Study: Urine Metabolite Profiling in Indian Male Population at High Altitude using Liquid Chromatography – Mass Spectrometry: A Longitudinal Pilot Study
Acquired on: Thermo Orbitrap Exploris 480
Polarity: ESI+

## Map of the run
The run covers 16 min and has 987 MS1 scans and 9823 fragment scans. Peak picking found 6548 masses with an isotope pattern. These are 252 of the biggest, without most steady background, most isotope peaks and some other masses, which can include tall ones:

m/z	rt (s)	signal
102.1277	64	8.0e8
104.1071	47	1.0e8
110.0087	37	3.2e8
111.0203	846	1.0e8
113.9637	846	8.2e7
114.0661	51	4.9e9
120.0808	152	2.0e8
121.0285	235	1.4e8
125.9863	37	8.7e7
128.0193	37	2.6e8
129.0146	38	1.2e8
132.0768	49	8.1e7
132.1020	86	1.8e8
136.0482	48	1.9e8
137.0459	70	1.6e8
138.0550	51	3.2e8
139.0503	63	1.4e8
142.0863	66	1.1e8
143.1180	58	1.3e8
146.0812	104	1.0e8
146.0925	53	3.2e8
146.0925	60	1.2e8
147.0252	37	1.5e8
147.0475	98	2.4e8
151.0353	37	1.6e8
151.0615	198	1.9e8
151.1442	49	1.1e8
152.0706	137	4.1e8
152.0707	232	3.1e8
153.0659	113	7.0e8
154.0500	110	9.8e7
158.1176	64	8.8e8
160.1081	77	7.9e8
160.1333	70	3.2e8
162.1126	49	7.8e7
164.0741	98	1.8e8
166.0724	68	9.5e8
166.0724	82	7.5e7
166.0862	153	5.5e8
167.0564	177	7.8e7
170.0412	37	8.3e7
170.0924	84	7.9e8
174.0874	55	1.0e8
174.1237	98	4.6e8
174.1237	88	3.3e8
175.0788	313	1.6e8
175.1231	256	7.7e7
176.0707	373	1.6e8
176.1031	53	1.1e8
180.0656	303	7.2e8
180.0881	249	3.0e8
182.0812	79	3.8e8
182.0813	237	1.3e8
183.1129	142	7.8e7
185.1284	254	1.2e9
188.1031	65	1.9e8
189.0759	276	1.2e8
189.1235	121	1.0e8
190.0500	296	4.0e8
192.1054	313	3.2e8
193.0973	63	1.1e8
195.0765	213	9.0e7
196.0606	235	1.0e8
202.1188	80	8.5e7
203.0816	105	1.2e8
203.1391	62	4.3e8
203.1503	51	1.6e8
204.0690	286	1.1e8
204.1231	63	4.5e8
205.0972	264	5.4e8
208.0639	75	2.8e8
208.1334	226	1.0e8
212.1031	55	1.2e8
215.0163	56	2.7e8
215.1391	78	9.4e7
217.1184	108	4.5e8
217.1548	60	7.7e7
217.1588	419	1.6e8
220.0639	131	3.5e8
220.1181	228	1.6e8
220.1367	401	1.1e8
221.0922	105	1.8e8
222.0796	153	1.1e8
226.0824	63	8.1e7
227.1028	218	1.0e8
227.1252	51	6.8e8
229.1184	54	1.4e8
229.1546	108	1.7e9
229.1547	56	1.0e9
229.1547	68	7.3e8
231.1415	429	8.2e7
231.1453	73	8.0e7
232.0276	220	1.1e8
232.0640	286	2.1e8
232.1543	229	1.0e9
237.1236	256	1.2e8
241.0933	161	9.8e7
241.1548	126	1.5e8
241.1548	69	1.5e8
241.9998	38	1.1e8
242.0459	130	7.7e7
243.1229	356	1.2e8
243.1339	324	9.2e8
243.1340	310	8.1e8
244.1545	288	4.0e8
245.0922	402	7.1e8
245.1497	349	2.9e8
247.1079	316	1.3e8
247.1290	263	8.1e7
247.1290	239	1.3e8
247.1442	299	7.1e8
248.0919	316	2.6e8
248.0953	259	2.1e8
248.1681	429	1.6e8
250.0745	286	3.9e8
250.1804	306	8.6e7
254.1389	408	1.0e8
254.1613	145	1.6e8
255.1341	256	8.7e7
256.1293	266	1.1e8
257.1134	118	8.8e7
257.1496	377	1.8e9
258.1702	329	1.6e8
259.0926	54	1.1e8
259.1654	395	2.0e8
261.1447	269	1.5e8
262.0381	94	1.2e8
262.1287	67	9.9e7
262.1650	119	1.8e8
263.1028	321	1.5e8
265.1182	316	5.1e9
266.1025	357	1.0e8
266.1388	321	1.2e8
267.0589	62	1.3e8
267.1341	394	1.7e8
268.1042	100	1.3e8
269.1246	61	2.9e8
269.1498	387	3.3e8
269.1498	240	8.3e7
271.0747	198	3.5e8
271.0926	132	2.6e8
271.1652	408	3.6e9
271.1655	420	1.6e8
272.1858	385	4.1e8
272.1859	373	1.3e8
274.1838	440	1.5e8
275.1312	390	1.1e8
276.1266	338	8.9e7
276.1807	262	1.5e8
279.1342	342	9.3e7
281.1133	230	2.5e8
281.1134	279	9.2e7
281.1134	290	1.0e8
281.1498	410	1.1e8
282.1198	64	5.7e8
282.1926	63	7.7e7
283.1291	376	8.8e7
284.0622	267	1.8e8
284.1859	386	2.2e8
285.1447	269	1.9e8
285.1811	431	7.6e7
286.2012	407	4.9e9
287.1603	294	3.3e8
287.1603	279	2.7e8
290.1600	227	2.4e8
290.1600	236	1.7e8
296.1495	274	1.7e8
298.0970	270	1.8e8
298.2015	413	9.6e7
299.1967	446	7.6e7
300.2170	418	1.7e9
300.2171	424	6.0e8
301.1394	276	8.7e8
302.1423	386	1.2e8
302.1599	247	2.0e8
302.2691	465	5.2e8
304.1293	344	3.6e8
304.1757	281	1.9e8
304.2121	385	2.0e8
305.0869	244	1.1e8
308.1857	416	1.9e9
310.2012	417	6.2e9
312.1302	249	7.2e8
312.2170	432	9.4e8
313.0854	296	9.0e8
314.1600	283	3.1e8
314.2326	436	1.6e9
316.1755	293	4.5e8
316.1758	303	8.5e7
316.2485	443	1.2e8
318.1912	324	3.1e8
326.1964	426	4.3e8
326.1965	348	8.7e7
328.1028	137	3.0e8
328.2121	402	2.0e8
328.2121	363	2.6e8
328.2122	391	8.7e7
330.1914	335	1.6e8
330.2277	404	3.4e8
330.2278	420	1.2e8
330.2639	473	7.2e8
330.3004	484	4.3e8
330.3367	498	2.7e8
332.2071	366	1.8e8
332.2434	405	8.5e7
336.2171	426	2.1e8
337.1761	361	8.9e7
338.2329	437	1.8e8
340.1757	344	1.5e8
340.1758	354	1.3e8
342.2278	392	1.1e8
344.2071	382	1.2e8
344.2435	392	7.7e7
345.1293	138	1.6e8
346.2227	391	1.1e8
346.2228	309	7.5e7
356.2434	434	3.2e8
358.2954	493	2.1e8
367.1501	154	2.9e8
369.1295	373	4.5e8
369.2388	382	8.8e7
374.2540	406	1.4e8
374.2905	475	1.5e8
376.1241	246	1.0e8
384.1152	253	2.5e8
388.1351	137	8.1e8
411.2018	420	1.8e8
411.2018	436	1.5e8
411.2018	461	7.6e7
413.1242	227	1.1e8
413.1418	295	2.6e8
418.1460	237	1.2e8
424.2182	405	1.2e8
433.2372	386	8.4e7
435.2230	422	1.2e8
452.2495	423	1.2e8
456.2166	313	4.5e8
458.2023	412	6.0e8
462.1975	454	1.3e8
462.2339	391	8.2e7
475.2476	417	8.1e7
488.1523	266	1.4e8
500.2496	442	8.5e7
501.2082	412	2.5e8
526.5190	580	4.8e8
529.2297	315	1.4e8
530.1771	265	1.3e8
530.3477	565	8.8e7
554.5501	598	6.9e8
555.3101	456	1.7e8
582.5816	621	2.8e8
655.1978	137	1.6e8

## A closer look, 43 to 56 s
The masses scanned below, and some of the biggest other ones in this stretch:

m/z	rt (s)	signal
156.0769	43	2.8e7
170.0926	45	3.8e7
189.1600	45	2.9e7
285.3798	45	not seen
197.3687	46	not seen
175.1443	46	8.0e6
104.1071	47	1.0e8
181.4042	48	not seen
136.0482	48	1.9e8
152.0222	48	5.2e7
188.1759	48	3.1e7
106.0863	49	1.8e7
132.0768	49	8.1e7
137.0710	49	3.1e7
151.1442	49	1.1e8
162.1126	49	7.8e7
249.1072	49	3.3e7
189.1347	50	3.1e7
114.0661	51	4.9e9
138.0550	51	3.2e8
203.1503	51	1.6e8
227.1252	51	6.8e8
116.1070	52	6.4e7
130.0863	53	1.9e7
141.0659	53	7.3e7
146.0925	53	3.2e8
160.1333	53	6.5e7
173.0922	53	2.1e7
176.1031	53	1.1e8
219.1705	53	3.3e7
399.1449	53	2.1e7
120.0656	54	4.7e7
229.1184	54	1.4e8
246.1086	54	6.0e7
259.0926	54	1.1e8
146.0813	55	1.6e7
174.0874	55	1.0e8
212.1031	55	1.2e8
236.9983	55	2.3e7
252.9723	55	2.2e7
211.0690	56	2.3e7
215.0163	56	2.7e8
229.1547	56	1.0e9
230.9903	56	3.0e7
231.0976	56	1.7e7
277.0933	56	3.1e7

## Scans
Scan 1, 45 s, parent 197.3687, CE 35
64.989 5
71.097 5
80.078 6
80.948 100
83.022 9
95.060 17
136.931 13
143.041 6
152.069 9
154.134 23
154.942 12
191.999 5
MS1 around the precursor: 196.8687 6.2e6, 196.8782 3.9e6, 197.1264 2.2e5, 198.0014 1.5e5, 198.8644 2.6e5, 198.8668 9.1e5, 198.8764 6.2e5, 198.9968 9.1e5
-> No annotation.

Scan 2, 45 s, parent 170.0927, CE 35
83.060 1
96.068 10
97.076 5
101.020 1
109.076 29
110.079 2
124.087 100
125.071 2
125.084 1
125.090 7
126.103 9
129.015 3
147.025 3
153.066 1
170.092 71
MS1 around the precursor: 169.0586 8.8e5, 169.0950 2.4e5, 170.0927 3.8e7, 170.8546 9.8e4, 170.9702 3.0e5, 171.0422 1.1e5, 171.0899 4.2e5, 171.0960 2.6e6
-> Tentatively 3-methylhistidine, Cn1cncc1CC(N)C(=O)O (C7H11N3O2, [M+H]+). Confidence 0.58. Likely class: Carboxylic acids and derivatives.
Ranked candidates for C7H11N3O2 [M+H]+:
- 3-methylhistidine, Cn1cncc1CC(N)C(=O)O 58%
- 1-Methyl-L-histidine, Cn1cnc(CC(N)C(=O)O)c1 19%
- none of these 23%
Fragment ions:
- m/z 170.092 C7H12N3O2+ (precursor)
- m/z 126.103 C6H12N3+
- m/z 124.087 C6H10N3+
- m/z 109.076 C6H9N2+
- m/z 97.076 C5H9N2+

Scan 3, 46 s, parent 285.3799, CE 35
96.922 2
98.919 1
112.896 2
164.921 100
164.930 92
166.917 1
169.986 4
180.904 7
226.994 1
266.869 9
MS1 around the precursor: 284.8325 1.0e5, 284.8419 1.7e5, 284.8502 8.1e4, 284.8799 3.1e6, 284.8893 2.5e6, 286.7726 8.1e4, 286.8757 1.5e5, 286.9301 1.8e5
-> Reads as inorganic or metal-containing ion. Confidence 0.80.

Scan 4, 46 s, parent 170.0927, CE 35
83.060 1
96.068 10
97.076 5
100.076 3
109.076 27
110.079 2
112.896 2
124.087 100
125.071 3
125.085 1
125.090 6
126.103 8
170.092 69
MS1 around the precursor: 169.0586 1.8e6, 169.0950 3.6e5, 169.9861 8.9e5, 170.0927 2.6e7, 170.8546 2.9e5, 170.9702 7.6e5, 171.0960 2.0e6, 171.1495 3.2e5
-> Tentatively 3-methylhistidine, Cn1cncc1CC(N)C(=O)O (C7H11N3O2, [M+H]+). Confidence 0.58. Likely class: Carboxylic acids and derivatives.
Ranked candidates for C7H11N3O2 [M+H]+:
- 3-methylhistidine, Cn1cncc1CC(N)C(=O)O 58%
- 1-Methyl-L-histidine, Cn1cnc(CC(N)C(=O)O)c1 19%
- none of these 23%
Fragment ions:
- m/z 170.092 C7H12N3O2+ (precursor)
- m/z 126.103 C6H12N3+
- m/z 124.087 C6H10N3+
- m/z 109.076 C6H9N2+
- m/z 97.076 C5H9N2+

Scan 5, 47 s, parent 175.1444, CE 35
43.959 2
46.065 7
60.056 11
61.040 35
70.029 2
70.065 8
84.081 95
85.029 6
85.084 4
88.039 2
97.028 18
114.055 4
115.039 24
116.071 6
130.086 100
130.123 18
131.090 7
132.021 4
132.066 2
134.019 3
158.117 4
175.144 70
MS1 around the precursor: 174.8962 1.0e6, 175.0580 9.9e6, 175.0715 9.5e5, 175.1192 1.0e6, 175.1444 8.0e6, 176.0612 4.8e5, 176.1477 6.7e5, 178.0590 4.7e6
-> Likely formula C8H18N2O2 ([M+H]+, ion C8H19N2O2+). Confidence 0.79. Likely class: Carboxylic acids and derivatives. The spectrum may be mixed.
Fragment ions:
- m/z 175.144 C8H19N2O2+ (precursor)
- m/z 130.123 C7H16NO+
- m/z 130.086 C6H12NO2+
- m/z 116.071 C5H10NO2+
- m/z 85.029 C4H5O2+
- m/z 84.081 C5H10N+
- m/z 70.065 C4H8N+
- m/z 46.065 C2H8N+

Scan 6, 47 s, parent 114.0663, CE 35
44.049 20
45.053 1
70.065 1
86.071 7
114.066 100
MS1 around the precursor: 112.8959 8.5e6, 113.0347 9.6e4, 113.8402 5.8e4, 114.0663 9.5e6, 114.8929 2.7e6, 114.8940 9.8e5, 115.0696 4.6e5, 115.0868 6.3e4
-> Likely formula C4H7N3O ([M+H]+, ion C4H8N3O+). Confidence 0.89.
Ranked candidates for C4H7N3O [M+H]+:
- Creatinine, Cn1cc(O)nc1N 13%
- none of these 87%
Fragment ions:
- m/z 114.066 C4H8N3O+ (precursor)
- m/z 86.071 C3H8N3+
- m/z 44.049 C2H6N+

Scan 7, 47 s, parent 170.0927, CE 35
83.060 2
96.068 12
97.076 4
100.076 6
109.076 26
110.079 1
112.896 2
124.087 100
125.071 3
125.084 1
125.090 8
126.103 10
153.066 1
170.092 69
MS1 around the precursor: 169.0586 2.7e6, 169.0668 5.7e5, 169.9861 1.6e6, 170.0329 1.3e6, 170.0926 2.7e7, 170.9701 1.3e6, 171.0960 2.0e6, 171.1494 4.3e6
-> Tentatively 3-methylhistidine, Cn1cncc1CC(N)C(=O)O (C7H11N3O2, [M+H]+). Confidence 0.58. Likely class: Carboxylic acids and derivatives.
Ranked candidates for C7H11N3O2 [M+H]+:
- 3-methylhistidine, Cn1cncc1CC(N)C(=O)O 58%
- 1-Methyl-L-histidine, Cn1cnc(CC(N)C(=O)O)c1 19%
- none of these 23%
Fragment ions:
- m/z 170.092 C7H12N3O2+ (precursor)
- m/z 126.103 C6H12N3+
- m/z 124.087 C6H10N3+
- m/z 109.076 C6H9N2+
- m/z 100.076 C5H10NO+
- m/z 97.076 C5H9N2+

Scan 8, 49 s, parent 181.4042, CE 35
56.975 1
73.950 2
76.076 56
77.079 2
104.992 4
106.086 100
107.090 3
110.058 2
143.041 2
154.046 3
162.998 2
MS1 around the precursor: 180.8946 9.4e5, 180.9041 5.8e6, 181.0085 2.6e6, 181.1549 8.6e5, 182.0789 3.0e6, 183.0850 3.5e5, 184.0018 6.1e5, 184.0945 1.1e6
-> Not annotated.

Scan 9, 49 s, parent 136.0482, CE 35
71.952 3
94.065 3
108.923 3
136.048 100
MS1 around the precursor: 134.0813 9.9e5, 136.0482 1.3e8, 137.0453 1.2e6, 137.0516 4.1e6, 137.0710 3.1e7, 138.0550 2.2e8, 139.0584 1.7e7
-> Ion formula C4H7N3NaO+; adduct and structure open. Another ion of the same compound would help confirm this.

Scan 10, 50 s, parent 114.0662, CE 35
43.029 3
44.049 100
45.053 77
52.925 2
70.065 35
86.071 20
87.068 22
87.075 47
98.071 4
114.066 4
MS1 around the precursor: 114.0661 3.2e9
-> Tentatively Creatinine, CN1CC(=O)NC1=N or a related isomer (C4H7N3O, [M+H]+).

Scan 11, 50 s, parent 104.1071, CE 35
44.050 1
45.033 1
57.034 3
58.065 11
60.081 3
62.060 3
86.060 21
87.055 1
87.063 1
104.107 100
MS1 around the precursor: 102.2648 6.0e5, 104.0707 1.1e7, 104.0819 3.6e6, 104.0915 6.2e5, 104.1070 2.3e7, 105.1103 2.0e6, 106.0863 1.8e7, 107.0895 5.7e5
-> Ion formula C5H14NO+; adduct and structure open.

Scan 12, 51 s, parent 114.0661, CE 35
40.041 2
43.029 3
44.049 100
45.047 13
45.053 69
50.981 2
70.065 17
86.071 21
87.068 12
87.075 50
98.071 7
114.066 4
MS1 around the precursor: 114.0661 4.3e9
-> Ion formula C4H8N3O+; adduct and structure open. May be an in-source fragment. Much of the strong signal is not assigned to this ion.

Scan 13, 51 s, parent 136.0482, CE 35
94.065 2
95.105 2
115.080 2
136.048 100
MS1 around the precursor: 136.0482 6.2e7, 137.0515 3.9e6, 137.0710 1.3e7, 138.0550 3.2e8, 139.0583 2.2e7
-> Ion formula C4H7N3NaO+; adduct and structure open. Another ion of the same compound would help confirm this.

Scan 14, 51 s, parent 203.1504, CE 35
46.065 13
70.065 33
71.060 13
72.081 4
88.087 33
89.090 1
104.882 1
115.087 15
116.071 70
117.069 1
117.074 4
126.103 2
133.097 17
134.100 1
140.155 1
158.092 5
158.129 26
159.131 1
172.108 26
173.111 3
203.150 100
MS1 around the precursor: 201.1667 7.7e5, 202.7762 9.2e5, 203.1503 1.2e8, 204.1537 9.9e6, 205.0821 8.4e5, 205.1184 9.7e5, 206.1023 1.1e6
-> Tentatively Symmetric dimethylarginine, CN=C(NC)NCCCC(N)C(=O)O (C8H18N4O2, [M+H]+). Confidence 0.52. Likely class: Carboxylic acids and derivatives.
Ranked candidates for C8H18N4O2 [M+H]+:
- Symmetric dimethylarginine, CN=C(NC)NCCCC(N)C(=O)O 52%
- N,N-dimethylarginine, [H]N=C(NCCCC(N)C(=O)O)N(C)C 12%
- none of these 36%
Fragment ions:
- m/z 203.150 C8H19N4O2+ (precursor)
- m/z 172.108 C7H14N3O2+
- m/z 158.129 C7H16N3O+
- m/z 158.092 C6H12N3O2+
- m/z 133.097 C5H13N2O2+
- m/z 116.071 C5H10NO2+
- m/z 115.087 C5H11N2O+
- m/z 88.087 C3H10N3+
- m/z 72.081 C4H10N+
- m/z 71.060 C3H7N2+
- m/z 70.065 C4H8N+
- m/z 46.065 C2H8N+

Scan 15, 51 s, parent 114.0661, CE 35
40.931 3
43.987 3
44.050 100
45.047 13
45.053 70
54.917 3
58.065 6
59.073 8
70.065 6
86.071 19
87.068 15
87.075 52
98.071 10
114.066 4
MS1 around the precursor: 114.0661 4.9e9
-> Ion formula C4H8N3O+; adduct and structure open. May be an in-source fragment. Much of the strong signal is not assigned to this ion.

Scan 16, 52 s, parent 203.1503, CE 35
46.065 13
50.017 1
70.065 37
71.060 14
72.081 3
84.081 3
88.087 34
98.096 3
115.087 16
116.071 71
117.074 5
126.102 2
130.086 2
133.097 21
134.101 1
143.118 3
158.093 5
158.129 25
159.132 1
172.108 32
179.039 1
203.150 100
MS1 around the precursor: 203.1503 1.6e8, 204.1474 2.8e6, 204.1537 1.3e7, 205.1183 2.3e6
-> Tentatively Symmetric dimethylarginine, CN=C(NC)NCCCC(N)C(=O)O (C8H18N4O2, [M+H]+). Confidence 0.52. Likely class: Carboxylic acids and derivatives.
Ranked candidates for C8H18N4O2 [M+H]+:
- Symmetric dimethylarginine, CN=C(NC)NCCCC(N)C(=O)O 52%
- N,N-dimethylarginine, [H]N=C(NCCCC(N)C(=O)O)N(C)C 12%
- none of these 36%
Fragment ions:
- m/z 203.150 C8H19N4O2+ (precursor)
- m/z 172.108 C7H14N3O2+
- m/z 158.129 C7H16N3O+
- m/z 158.093 C6H12N3O2+
- m/z 143.118 C7H15N2O+
- m/z 133.097 C5H13N2O2+
- m/z 116.071 C5H10NO2+
- m/z 115.087 C5H11N2O+
- m/z 98.096 C6H12N+
- m/z 88.087 C3H10N3+
- m/z 72.081 C4H10N+
- m/z 71.060 C3H7N2+
- m/z 70.065 C4H8N+
- m/z 46.065 C2H8N+

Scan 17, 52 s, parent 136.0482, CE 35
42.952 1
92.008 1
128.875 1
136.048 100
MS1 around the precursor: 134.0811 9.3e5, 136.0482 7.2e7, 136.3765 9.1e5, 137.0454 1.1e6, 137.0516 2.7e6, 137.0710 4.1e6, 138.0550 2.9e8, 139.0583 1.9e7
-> Ion formula C4H7N3NaO+; adduct and structure open. Another ion of the same compound would help confirm this.

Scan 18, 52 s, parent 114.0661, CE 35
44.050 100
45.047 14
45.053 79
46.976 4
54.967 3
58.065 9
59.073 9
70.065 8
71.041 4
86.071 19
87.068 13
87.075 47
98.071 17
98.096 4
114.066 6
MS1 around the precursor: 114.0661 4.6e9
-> Ion formula C4H8N3O+; adduct and structure open. May be an in-source fragment. Much of the strong signal is not assigned to this ion.

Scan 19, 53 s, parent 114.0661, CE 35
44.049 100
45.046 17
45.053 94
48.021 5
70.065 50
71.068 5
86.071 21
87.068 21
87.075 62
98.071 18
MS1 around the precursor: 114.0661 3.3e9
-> Ion formula C4H8N3O+; adduct and structure open. May be an in-source fragment. Much of the strong signal is not assigned to this ion.

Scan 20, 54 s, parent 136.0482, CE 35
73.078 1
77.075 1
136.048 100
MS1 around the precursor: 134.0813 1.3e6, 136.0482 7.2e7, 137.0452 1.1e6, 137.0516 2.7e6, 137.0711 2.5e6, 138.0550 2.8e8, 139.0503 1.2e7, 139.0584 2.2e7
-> Ion formula C4H7N3NaO+; adduct and structure open. Another ion of the same compound would help confirm this.

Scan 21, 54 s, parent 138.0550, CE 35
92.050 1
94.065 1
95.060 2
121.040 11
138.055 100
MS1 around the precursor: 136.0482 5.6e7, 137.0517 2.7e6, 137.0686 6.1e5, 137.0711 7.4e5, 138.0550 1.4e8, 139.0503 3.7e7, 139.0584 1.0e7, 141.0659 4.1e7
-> Ion formula C7H8NO2+; adduct and structure open. A better scan would help confirm this.

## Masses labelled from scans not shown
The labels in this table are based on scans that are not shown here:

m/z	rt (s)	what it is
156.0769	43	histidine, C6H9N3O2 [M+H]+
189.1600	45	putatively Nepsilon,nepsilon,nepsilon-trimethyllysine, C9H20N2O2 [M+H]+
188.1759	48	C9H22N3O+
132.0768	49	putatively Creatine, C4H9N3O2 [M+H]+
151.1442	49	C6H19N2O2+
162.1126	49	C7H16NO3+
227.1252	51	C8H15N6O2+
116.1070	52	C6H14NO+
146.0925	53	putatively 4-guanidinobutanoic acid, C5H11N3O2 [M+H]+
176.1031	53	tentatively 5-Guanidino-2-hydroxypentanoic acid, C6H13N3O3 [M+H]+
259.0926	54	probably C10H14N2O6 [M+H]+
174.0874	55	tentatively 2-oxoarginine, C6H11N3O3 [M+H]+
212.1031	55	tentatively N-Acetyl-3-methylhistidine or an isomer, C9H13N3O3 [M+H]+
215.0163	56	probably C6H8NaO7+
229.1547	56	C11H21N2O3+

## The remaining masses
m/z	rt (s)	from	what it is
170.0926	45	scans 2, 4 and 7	tentatively 3-methylhistidine, C7H11N3O2 [M+H]+
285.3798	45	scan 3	probably an inorganic or metal-containing ion (not in the survey scan, so doubtful)
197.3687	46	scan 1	unassigned
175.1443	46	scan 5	probably C8H18N2O2 [M+H]+ (the spectrum may be mixed)
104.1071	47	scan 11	probably C5H14NO+
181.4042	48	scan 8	unassigned
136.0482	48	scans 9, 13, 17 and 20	probably C4H7N3NaO+
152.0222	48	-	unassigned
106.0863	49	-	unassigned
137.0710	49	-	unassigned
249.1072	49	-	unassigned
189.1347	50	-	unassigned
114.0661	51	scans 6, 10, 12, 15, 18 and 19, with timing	tentatively Creatinine or an isomer, C4H7N3O [M+H]+, though it may just be [M+H-H2O]+ of the molecule that gives 132.0768 (putatively Creatine)
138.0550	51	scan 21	probably C7H8NO2+
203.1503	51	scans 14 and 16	tentatively Symmetric dimethylarginine, C8H18N4O2 [M+H]+
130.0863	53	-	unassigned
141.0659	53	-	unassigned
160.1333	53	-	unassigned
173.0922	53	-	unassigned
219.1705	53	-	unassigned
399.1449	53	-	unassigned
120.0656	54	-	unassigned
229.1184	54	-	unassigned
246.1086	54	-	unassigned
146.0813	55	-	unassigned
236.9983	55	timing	probably [M+2Na-H]+ of the molecule that gives 215.0163 (C6H8O7)
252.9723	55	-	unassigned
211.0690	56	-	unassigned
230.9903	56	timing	probably [M+K]+ of the molecule that gives 215.0163 (C6H8O7)
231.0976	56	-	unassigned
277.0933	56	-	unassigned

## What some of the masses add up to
- At 56 s, 3 masses probably come from one molecule, C6H8O7: 215.0163 [M+Na]+, 230.9903 [M+K]+ and 236.9983 [M+2Na-H]+.